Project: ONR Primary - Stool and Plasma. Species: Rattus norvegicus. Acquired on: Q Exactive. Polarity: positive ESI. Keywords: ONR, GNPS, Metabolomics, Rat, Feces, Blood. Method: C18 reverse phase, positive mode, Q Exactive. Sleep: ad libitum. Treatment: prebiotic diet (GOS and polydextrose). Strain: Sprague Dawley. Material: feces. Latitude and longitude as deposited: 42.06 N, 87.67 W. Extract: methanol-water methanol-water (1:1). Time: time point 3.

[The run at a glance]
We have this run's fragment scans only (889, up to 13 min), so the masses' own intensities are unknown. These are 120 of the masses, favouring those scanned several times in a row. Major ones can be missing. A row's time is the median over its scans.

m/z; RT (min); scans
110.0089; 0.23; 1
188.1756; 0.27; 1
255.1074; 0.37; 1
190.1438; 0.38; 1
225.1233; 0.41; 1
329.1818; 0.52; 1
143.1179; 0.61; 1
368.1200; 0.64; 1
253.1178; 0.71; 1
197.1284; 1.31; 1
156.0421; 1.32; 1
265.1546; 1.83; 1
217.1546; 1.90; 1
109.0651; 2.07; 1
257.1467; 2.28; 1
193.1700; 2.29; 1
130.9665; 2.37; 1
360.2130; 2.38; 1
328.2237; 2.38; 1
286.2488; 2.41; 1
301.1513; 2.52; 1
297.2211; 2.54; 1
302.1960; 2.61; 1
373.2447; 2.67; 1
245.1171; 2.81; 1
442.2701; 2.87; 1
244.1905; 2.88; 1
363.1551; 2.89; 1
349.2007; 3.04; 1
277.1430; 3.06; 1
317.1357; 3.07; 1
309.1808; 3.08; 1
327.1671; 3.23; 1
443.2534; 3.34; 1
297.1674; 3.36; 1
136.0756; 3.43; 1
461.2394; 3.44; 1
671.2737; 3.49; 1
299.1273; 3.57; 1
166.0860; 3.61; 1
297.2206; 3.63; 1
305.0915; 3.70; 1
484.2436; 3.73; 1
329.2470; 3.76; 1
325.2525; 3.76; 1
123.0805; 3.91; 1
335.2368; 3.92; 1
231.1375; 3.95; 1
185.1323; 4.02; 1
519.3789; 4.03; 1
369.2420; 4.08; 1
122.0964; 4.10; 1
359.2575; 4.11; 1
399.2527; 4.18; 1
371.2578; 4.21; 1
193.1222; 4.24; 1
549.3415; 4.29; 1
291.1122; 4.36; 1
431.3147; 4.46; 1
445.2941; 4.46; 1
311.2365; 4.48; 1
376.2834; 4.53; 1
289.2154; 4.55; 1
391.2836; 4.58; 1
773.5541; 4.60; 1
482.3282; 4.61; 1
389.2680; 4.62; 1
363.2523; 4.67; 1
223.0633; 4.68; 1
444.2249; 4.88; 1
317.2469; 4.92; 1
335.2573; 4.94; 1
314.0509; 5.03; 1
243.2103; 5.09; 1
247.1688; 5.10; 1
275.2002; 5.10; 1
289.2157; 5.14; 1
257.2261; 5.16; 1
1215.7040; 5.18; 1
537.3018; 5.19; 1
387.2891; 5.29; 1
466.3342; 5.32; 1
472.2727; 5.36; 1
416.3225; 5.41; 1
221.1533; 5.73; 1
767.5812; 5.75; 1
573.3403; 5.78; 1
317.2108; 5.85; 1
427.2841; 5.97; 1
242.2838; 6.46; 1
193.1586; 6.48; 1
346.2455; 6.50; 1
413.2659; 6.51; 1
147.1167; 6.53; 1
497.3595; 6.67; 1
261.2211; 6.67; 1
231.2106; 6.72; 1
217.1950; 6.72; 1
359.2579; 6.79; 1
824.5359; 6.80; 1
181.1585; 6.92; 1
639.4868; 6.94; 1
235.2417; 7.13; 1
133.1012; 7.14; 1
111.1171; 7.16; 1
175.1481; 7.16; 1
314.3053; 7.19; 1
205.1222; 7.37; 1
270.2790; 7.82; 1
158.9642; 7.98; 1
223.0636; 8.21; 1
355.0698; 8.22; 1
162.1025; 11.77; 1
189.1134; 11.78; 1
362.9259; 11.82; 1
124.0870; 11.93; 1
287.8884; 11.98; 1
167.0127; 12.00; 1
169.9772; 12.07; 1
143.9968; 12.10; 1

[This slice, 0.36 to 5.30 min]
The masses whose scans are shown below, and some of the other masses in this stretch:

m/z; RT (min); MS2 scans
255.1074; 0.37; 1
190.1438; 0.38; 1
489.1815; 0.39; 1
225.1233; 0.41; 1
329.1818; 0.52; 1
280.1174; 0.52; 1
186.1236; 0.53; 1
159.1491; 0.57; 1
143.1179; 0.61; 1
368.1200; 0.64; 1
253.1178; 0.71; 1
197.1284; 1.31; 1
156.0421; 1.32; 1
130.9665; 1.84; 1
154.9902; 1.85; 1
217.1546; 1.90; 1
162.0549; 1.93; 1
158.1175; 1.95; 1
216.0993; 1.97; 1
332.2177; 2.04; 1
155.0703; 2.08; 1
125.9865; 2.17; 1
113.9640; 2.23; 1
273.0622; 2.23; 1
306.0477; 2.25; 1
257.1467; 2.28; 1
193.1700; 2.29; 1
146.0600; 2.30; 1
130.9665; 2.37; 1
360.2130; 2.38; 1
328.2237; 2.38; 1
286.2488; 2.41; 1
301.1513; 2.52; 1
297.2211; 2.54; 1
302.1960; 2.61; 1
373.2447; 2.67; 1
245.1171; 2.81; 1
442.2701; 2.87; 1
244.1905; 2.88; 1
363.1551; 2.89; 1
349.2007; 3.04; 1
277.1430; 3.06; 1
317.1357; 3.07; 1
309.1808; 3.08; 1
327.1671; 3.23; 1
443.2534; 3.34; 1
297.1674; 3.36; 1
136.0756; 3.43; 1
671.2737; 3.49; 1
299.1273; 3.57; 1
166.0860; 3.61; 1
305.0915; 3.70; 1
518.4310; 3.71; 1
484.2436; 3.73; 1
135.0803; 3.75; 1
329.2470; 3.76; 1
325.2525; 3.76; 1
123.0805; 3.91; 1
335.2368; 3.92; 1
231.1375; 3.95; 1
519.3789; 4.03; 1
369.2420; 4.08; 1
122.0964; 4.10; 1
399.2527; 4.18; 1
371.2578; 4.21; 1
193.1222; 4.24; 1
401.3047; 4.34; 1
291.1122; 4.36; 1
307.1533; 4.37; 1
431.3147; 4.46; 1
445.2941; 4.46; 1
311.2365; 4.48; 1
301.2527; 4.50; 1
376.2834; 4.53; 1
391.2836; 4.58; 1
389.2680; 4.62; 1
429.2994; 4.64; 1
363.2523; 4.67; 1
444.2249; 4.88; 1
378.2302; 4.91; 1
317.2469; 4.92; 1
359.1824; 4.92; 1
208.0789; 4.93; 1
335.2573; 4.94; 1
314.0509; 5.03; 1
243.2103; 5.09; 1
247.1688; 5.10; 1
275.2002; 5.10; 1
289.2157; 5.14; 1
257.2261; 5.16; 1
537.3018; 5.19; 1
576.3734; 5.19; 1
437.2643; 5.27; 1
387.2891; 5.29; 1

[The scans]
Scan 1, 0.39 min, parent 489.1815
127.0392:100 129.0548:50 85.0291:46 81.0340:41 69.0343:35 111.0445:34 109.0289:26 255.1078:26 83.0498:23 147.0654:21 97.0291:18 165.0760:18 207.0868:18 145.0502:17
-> C18H33O15+; most likely C18H32O15 as [M+H]+. No structure assigned. Confidence 0.95.
Annotated peaks: m/z 69.0343 C4H5O+; m/z 81.0340 C5H5O+; m/z 83.0498 C5H7O+; m/z 85.0291 C4H5O2+; m/z 97.0291 C5H5O2+; m/z 109.0289 C6H5O2+; m/z 111.0445 C6H7O2+; m/z 127.0392 C6H7O3+; m/z 129.0548 C6H9O3+; m/z 145.0502 C6H9O4+; m/z 147.0654 C6H11O4+; m/z 165.0760 C6H13O5+; m/z 207.0868 C8H15O6+; m/z 255.1078 C9H19O8+

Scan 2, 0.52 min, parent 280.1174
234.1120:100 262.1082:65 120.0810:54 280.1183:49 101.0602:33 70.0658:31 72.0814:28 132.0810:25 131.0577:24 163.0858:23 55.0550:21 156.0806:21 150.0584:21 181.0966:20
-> Composition C14H18NO5+; not identified further. Confidence 0.99. Likely class: Carboxylic acids and derivatives.
Annotated peaks: m/z 55.0550 C4H7+; m/z 70.0658 C4H8N+; m/z 72.0814 C4H10N+; m/z 101.0602 C5H9O2+; m/z 120.0810 C8H10N+; m/z 132.0810 C9H10N+; m/z 156.0806 C11H10N+; m/z 262.1082 C14H16NO4+ (loss of H2O); m/z 280.1183 C14H18NO5+ (precursor)
Structure candidates for C14H19NO6 [M+H-H2O]+, most likely first: O=C(O)C(Cc1ccccc1)NCC(=O)C(O)C(O)CO 27%; O=C(O)C(Cc1ccccc1)NCC1(O)OCC(O)C1O 11%; none of these 62%

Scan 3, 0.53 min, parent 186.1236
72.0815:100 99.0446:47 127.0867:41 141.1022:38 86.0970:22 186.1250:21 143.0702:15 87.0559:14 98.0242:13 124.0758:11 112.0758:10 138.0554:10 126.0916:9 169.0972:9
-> Best ion formula, uncertain: C8H16N3O2+. Confidence 0.89. Likely class: Carboxylic acids and derivatives.
Annotated peaks: m/z 72.0815 C4H10N+; m/z 86.0970 C5H12N+; m/z 87.0559 C3H7N2O+ (loss of C5H9NO); m/z 98.0242 C4H4NO2+ (loss of C4H12N2); m/z 99.0446 C5H7O2+ (loss of C3H9N3); m/z 112.0758 C6H10NO+ (loss of C2H6N2O); m/z 124.0758 C7H10NO+ (loss of CH6N2O); m/z 126.0916 C7H12NO+ (loss of CH4N2O); m/z 127.0867 C6H11N2O+ (loss of C2H5NO); m/z 141.1022 C7H13N2O+ (loss of CH3NO); m/z 169.0972 C8H13N2O2+ (loss of NH3); m/z 186.1250 C8H16N3O2+ (precursor)

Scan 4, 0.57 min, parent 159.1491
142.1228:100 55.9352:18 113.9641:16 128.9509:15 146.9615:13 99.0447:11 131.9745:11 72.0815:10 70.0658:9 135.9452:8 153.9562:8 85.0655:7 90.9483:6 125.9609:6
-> C8H19N2O+; most likely C8H18N2O as [M+H]+. No structure assigned. Confidence 0.95.
Annotated peaks: m/z 70.0658 C4H8N+ (loss of C4H11NO); m/z 72.0815 C4H10N+ (loss of C4H9NO); m/z 85.0655 C5H9O+ (loss of C3H10N2); m/z 142.1228 C8H16NO+ (loss of NH3)

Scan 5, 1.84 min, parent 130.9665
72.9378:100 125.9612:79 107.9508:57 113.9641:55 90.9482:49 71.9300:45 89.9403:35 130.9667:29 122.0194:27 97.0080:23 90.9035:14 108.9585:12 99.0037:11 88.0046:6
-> Likely inorganic or metal-containing ion. Confidence 0.80.

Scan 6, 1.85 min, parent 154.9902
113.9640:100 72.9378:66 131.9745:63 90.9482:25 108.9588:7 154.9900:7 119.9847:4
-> Likely inorganic or metal-containing ion. Confidence 0.80.

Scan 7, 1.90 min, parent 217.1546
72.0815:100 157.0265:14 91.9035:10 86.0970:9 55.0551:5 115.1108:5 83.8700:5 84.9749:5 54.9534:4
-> C10H21N2O3+; most likely C10H20N2O3 as [M+H]+. No structure assigned. Confidence 0.91. Likely class: Carboxylic acids and derivatives. This scan alone may not settle the call.
Annotated peaks: m/z 55.0551 C4H7+; m/z 72.0815 C4H10N+; m/z 86.0970 C5H12N+

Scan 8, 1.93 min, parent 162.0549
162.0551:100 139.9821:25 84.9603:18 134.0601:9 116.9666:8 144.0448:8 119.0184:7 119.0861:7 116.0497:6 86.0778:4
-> Best ion formula, uncertain: C9H8NO2+.

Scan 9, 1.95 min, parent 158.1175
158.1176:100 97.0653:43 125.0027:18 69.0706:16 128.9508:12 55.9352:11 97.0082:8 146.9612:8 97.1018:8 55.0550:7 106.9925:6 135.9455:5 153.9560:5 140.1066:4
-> Composition C8H16NO2+; not identified further. This scan alone may not settle the call.

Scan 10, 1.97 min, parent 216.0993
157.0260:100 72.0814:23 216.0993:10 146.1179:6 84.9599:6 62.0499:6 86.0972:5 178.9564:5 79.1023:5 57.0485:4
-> Best ion formula, uncertain: C11H15NNaO2+. This scan alone may not settle the call. Confidence 0.89.
Annotated peaks: m/z 72.0814 C4H10N+; m/z 86.0972 C5H12N+; m/z 157.0260 C8H6NaO2+ (loss of C3H9N); m/z 216.0993 C11H15NNaO2+ (precursor)

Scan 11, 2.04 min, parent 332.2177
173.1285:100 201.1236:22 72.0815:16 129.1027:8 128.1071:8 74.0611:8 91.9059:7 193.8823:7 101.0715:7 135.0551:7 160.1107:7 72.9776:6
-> C15H30N3O5+; most likely C15H29N3O5 as [M+H]+. No structure assigned. Confidence 0.98.
Annotated peaks: m/z 72.0815 C4H10N+; m/z 74.0611 C3H8NO+; m/z 101.0715 C4H9N2O+; m/z 128.1071 C7H14NO+; m/z 129.1027 C6H13N2O+; m/z 135.0551 C7H7N2O+; m/z 173.1285 C8H17N2O2+; m/z 201.1236 C9H17N2O3+
Structure candidates for C15H29N3O5 [M+H]+, most likely first: Thr-Val-Leu, CC(C)CC(NC(=O)C(NC(=O)C(N)C(C)O)C(C)C)C(=O)O 21%; Thr-Val-Ile, CCC(C)C(NC(=O)C(NC(=O)C(N)C(C)O)C(C)C)C(=O)O 9%; none of these 70%

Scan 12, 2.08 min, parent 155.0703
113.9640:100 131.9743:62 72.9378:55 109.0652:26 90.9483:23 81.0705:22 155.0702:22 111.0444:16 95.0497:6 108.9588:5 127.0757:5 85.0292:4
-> Composition C8H11O3+; not identified further. Much of the strong signal is not assigned to this ion.

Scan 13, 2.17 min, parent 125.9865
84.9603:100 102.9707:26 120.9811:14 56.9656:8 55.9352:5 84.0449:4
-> Likely calcium adduct ion: CaC3H4NO2+. Confidence 0.65.

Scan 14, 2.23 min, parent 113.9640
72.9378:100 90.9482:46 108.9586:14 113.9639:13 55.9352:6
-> Likely inorganic or metal-containing ion. Confidence 0.80.

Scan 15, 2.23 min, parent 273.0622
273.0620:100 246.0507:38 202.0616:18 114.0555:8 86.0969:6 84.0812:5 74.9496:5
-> Best ion formula, uncertain: C12H9N4O4+. This scan alone may not settle the call. Confidence 0.76.
Annotated peaks: m/z 202.0616 C10H8N3O2+ (loss of C2HNO2); m/z 246.0507 C11H8N3O4+ (loss of HCN); m/z 273.0620 C12H9N4O4+ (precursor)
Structure candidates for C12H8N4O4 [M+H]+, most likely first: 10-methyl-2,4-dioxobenzo[g]pteridine-7-carboxylic acid, Cn1c2nc(=O)[nH]c(=O)c-2nc2cc(C(=O)O)ccc21 7%; 8-methyl-2,4-dioxo-1H-benzo[g]pteridine-7-carboxylic acid, Cc1cc2nc3[nH]c(=O)[nH]c(=O)c3nc2cc1C(=O)O 4%; 7-methyl-2,4-dioxo-1H-benzo[g]pteridine-8-carboxylic acid, Cc1cc2nc3c(=O)[nH]c(=O)[nH]c3nc2cc1C(=O)O 3%; none of these 86%

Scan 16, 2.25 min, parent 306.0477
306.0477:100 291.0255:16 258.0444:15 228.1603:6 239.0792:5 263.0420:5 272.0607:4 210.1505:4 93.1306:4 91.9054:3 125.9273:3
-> Precursor loses H2S to 272.0607, HNCO to 263.0420, CH4S to 258.0444.

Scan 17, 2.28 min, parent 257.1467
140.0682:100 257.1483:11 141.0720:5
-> Composition C10H22N2NaO4+; not identified further. This scan alone may not settle the call. Confidence 0.94.
Annotated peaks: m/z 140.0682 C5H11NNaO2+; m/z 257.1483 C10H22N2NaO4+ (precursor)

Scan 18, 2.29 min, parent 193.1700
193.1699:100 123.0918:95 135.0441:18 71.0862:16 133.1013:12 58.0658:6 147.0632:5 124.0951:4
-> Best ion formula, uncertain: C12H21N2+. Confidence 0.88.
Annotated peaks: m/z 58.0658 C3H8N+; m/z 71.0862 C5H11+; m/z 123.0918 C7H11N2+ (loss of C5H10); m/z 133.1013 C10H13+ (loss of C2H8N2); m/z 193.1699 C12H21N2+ (precursor)

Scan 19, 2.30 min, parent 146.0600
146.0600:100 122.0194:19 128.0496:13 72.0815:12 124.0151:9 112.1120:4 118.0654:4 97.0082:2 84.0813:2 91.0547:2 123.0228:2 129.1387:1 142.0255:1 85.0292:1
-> Composition C9H8NO+; not identified further.

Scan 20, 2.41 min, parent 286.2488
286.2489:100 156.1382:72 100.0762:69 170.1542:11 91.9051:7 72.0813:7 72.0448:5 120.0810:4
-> C15H32N3O2+; most likely C15H31N3O2 as [M+H]+. No structure assigned. Confidence 0.91.
Annotated peaks: m/z 72.0448 C3H6NO+; m/z 72.0813 C4H10N+; m/z 100.0762 C5H10NO+; m/z 120.0810 C8H10N+; m/z 156.1382 C9H18NO+; m/z 170.1542 C10H20NO+; m/z 286.2489 C15H32N3O2+ (precursor)
Structure candidates for C15H31N3O2 [M+H]+, most likely first: CCCCCC(=O)NCCCCNCCCNC(C)=O (in silico) 9%; CC(=O)NCCCCNCCCNC(=O)C(C)C(C)C (in silico) 4%; CCCCCC(=O)NCCCNCCCCNC(C)=O (in silico) 4%; CC(=O)NCCCNCCCCNC(=O)C(C)C(C)C (in silico) 3%; none of these 80%

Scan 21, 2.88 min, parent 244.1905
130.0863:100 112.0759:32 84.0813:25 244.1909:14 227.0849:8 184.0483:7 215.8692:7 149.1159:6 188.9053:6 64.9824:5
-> C13H26NO3+; most likely C13H25NO3 as [M+H]+. No structure assigned. Confidence 0.89.
Annotated peaks: m/z 84.0813 C5H10N+; m/z 112.0759 C6H10NO+; m/z 130.0863 C6H12NO2+; m/z 244.1909 C13H26NO3+ (precursor)

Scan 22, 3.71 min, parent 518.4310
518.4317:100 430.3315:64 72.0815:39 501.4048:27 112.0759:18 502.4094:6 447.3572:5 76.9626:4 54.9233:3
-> C31H56N3O3+; most likely C31H55N3O3 as [M+H]+. No structure assigned. Confidence 0.99. Likely class: Steroids and steroid derivatives.
Annotated peaks: m/z 72.0815 C4H10N+; m/z 112.0759 C6H10NO+; m/z 430.3315 C27H44NO3+ (loss of C4H12N2); m/z 501.4048 C31H53N2O3+ (loss of NH3); m/z 518.4317 C31H56N3O3+ (precursor)

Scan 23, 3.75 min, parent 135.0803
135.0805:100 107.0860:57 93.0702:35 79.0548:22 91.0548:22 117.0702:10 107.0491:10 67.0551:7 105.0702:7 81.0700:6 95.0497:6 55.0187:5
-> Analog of Safranal (CC1=C(C=O)C(C)(C)CC=C1); mass difference -16.0313, -CH4. That gives C9H10O ([M+H]+). The scaffold is a hypothesis.
Annotated peaks: m/z 67.0551 C5H7+ (loss of C4H4O); m/z 79.0548 C6H7+ (loss of C3H4O); m/z 81.0700 C6H9+ (loss of C3H2O); m/z 91.0548 C7H7+ (loss of C2H4O); m/z 93.0702 C7H9+ (loss of C2H2O); m/z 105.0702 C8H9+ (loss of CH2O); m/z 107.0491 C7H7O+ (loss of C2H4); m/z 107.0860 C8H11+ (loss of CO); m/z 117.0702 C9H9+ (loss of H2O); m/z 135.0805 C9H11O+ (precursor)

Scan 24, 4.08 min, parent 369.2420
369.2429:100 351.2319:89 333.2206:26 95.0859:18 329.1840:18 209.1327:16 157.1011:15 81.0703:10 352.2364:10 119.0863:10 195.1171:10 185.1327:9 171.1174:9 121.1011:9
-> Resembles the [M+H-H2O]+ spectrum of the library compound (CC(CCC(=O)O)C1CCC2C3CC(=O)C4CC(O)CCC4(C)C3CCC12C, m/z 373.2737); the precursor differs by -H4. That gives C24H33O3+. The formula is firmer than the structure.
Annotated peaks: m/z 95.0859 C7H11+; m/z 119.0863 C9H11+; m/z 121.1011 C9H13+; m/z 157.1011 C12H13+; m/z 171.1174 C13H15+; m/z 185.1327 C14H17+; m/z 195.1171 C15H15+; m/z 209.1327 C16H17+; m/z 351.2319 C24H31O2+ (loss of H2O); m/z 369.2429 C24H33O3+ (precursor)

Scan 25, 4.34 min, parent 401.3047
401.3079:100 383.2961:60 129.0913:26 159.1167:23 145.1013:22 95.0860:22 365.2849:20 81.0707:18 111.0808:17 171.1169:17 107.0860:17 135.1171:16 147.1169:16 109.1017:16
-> Level 3: related to the [M+H]+ ion of 9-acetyl-17-hydroxy-10,14-dimethyl-20-oxahexacyclo[11.9.0.0<2,10>.0<4,9>.0<14, 19>.0<19,21>]docosane, CC(=O)C12CCCCC1CC1C3CC4OC45CC(O)CCC5(C)C3CCC12C, with +CH2 (+14.0157 Da). Formula C26H40O3, [M+H]+. Treat the relationship as a lead only.
Annotated peaks: m/z 81.0707 C6H9+; m/z 95.0860 C7H11+; m/z 107.0860 C8H11+; m/z 109.1017 C8H13+; m/z 135.1171 C10H15+; m/z 145.1013 C11H13+; m/z 147.1169 C11H15+; m/z 159.1167 C12H15+; m/z 171.1169 C13H15+; m/z 365.2849 C26H37O+ (loss of 2 H2O); m/z 383.2961 C26H39O2+ (loss of H2O); m/z 401.3079 C26H41O3+ (precursor)

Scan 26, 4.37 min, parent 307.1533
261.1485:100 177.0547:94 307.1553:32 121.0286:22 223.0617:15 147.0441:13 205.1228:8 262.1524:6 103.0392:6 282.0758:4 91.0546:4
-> Composition C17H23O5+; not identified further. Confidence 0.99.
Annotated peaks: m/z 91.0546 C7H7+; m/z 103.0392 C4H7O3+; m/z 121.0286 C7H5O2+; m/z 147.0441 C9H7O2+; m/z 177.0547 C10H9O3+; m/z 205.1228 C13H17O2+; m/z 261.1485 C16H21O3+ (loss of CH2O2); m/z 307.1553 C17H23O5+ (precursor)

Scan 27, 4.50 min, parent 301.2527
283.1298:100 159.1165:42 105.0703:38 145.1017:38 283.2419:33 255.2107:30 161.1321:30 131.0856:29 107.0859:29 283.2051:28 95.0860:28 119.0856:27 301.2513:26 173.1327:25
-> Composition C21H33O+; not identified further. Confidence 1.00. Likely class: Steroids and steroid derivatives.
Annotated peaks: m/z 95.0860 C7H11+; m/z 105.0703 C8H9+; m/z 107.0859 C8H11+; m/z 119.0856 C9H11+; m/z 131.0856 C10H11+; m/z 145.1017 C11H13+; m/z 159.1165 C12H15+; m/z 161.1321 C12H17+; m/z 173.1327 C13H17+; m/z 255.2107 C19H27+ (loss of C2H6O); m/z 283.2419 C21H31+ (loss of H2O); m/z 301.2513 C21H33O+ (precursor)

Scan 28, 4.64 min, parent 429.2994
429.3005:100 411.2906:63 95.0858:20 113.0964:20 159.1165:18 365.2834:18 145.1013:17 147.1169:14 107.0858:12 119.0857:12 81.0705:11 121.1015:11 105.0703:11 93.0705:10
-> Level 3: related to the [M+H-2H2O]+ ion of 3-alpha-7-beta-12-keto, CC(CCC(=O)O)C1CCC2C3C(O)CC4CC(O)CCC4(C)C3CC(=O)C12C, with +C3H6O (+58.0419 Da). Ion formula C27H41O4+. Treat the relationship as a lead only.
Annotated peaks: m/z 95.0858 C7H11+; m/z 105.0703 C8H9+; m/z 107.0858 C8H11+; m/z 119.0857 C9H11+; m/z 121.1015 C9H13+; m/z 145.1013 C11H13+; m/z 147.1169 C11H15+; m/z 159.1165 C12H15+; m/z 411.2906 C27H39O3+ (loss of H2O); m/z 429.3005 C27H41O4+ (precursor)

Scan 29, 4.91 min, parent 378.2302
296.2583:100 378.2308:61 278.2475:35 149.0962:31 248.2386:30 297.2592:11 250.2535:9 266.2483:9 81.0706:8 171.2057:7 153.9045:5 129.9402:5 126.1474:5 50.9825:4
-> Small ions: 149.0962 C10H13O+, 81.0706 C6H9+.

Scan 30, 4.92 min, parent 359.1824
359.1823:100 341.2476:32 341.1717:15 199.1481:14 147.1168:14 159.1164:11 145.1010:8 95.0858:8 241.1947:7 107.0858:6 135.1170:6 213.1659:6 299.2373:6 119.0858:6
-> Best ion formula, uncertain: C19H28NaO5+. Confidence 0.71.
Annotated peaks: m/z 95.0858 C7H11+; m/z 107.0858 C8H11+; m/z 119.0858 C9H11+; m/z 135.1170 C10H15+; m/z 145.1010 C11H13+; m/z 147.1168 C11H15+; m/z 159.1164 C12H15+; m/z 199.1481 C15H19+; m/z 241.1947 C18H25+; m/z 359.1823 C19H28NaO5+ (precursor)

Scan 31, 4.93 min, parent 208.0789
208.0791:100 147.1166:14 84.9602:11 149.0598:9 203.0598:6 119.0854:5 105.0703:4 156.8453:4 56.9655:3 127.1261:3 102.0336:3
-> Small ions: 119.0854 C9H11+, 105.0703 C8H9+, 102.0336 C7H4N+.

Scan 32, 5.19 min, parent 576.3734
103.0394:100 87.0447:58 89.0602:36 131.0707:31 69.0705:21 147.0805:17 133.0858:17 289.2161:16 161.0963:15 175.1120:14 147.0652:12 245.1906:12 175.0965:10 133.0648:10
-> C29H54NO10+; most likely C29H50O10 as [M+NH4]+. No structure assigned. Confidence 0.93.
Annotated peaks: m/z 69.0705 C5H9+; m/z 87.0447 C4H7O2+; m/z 89.0602 C4H9O2+; m/z 103.0394 C4H7O3+; m/z 131.0707 C6H11O3+; m/z 133.0648 C9H9O+; m/z 133.0858 C6H13O3+; m/z 147.0652 C6H11O4+; m/z 147.0805 C10H11O+; m/z 161.0963 C11H13O+; m/z 175.0965 C8H15O4+; m/z 175.1120 C12H15O+; m/z 245.1906 C17H25O+; m/z 289.2161 C19H29O2+

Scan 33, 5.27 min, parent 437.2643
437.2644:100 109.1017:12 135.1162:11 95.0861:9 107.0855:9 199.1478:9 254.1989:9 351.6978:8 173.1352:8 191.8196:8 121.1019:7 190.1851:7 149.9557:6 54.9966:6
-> Best ion formula, uncertain: C23H37N2O6+. Confidence 0.74.
Annotated peaks: m/z 95.0861 C7H11+; m/z 107.0855 C8H11+; m/z 109.1017 C8H13+; m/z 121.1019 C9H13+; m/z 135.1162 C10H15+; m/z 199.1478 C15H19+; m/z 437.2644 C23H37N2O6+ (precursor)

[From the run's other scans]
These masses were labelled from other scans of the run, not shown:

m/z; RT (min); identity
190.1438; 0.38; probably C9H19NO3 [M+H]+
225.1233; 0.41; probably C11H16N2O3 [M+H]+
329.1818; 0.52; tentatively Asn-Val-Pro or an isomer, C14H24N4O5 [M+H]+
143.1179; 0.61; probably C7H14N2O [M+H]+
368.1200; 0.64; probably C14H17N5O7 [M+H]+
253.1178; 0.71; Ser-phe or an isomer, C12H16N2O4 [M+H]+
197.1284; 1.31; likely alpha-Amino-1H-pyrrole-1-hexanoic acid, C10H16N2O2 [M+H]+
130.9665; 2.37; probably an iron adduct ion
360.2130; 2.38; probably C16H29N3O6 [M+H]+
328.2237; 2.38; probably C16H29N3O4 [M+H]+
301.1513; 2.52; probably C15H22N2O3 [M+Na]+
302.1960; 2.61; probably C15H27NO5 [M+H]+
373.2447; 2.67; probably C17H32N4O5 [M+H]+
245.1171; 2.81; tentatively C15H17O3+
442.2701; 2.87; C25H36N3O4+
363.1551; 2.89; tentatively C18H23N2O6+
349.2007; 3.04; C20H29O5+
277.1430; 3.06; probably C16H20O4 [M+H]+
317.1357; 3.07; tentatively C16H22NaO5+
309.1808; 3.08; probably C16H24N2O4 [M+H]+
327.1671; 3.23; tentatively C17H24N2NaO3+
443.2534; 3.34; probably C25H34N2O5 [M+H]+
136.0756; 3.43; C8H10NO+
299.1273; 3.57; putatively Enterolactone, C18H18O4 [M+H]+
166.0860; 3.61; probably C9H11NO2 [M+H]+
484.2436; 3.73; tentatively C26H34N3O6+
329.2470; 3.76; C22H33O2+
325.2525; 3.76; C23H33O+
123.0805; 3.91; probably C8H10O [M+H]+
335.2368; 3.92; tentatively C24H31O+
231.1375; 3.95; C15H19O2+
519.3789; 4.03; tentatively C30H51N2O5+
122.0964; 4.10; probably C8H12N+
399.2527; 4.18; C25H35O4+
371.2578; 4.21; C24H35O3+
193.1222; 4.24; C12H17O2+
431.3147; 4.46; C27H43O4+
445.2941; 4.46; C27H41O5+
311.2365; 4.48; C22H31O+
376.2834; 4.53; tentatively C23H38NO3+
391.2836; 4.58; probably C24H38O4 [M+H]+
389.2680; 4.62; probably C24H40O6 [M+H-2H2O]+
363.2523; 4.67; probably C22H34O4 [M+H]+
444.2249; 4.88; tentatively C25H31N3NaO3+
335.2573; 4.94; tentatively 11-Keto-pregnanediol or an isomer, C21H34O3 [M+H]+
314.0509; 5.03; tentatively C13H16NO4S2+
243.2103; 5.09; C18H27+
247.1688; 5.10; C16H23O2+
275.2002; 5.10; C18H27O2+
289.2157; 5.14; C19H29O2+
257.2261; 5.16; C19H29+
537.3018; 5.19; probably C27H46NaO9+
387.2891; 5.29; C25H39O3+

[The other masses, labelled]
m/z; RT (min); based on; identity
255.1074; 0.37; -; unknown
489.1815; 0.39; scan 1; probably C18H32O15 [M+H]+
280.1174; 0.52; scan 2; C14H18NO5+
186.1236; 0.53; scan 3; tentatively C8H16N3O2+
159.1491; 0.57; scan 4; probably C8H18N2O [M+H]+
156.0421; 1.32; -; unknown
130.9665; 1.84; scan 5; probably an inorganic or metal-containing ion
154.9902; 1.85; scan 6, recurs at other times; probably an inorganic or metal-containing ion (perhaps background, or a peak's tail)
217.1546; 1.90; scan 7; probably C10H20N2O3 [M+H]+
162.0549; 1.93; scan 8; tentatively C9H8NO2+
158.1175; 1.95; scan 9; probably C8H16NO2+
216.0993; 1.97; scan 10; tentatively C11H15NNaO2+
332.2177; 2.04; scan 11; probably C15H29N3O5 [M+H]+
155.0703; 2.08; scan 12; probably C8H11O3+ (the spectrum may be mixed)
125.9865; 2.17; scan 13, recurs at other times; probably a calcium adduct ion (perhaps background, or a peak's tail)
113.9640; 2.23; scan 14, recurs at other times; probably an inorganic or metal-containing ion (perhaps background, or a peak's tail)
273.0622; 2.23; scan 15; tentatively C12H9N4O4+
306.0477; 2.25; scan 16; unknown
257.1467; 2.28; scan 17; probably C10H22N2NaO4+
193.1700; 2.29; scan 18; tentatively C12H21N2+
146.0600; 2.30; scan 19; probably C9H8NO+
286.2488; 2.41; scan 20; probably C15H31N3O2 [M+H]+
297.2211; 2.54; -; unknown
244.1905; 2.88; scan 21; probably C13H25NO3 [M+H]+
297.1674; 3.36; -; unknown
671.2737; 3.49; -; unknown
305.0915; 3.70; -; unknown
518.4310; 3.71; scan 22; probably C31H55N3O3 [M+H]+
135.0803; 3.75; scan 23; probably C9H10O [M+H]+
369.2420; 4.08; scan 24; C24H33O3+
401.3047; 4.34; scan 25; probably C26H40O3 [M+H]+
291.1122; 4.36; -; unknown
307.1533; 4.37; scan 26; C17H23O5+
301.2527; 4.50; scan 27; C21H33O+
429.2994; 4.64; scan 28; C27H41O4+
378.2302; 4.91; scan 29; unknown
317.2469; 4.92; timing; probably [M+H-H2O]+ of the molecule that gives 335.2573 (tentatively 11-Keto-pregnanediol or an isomer)
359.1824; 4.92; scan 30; tentatively C19H28NaO5+
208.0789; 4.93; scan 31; unknown
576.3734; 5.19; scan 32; probably C29H50O10 [M+NH4]+
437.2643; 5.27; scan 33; tentatively C23H37N2O6+

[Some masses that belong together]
- At 4.94 min, 2 masses probably come from one molecule, tentatively 11-Keto-pregnanediol or an isomer (C21H34O3): 335.2573 [M+H]+ and 317.2469 [M+H-H2O]+.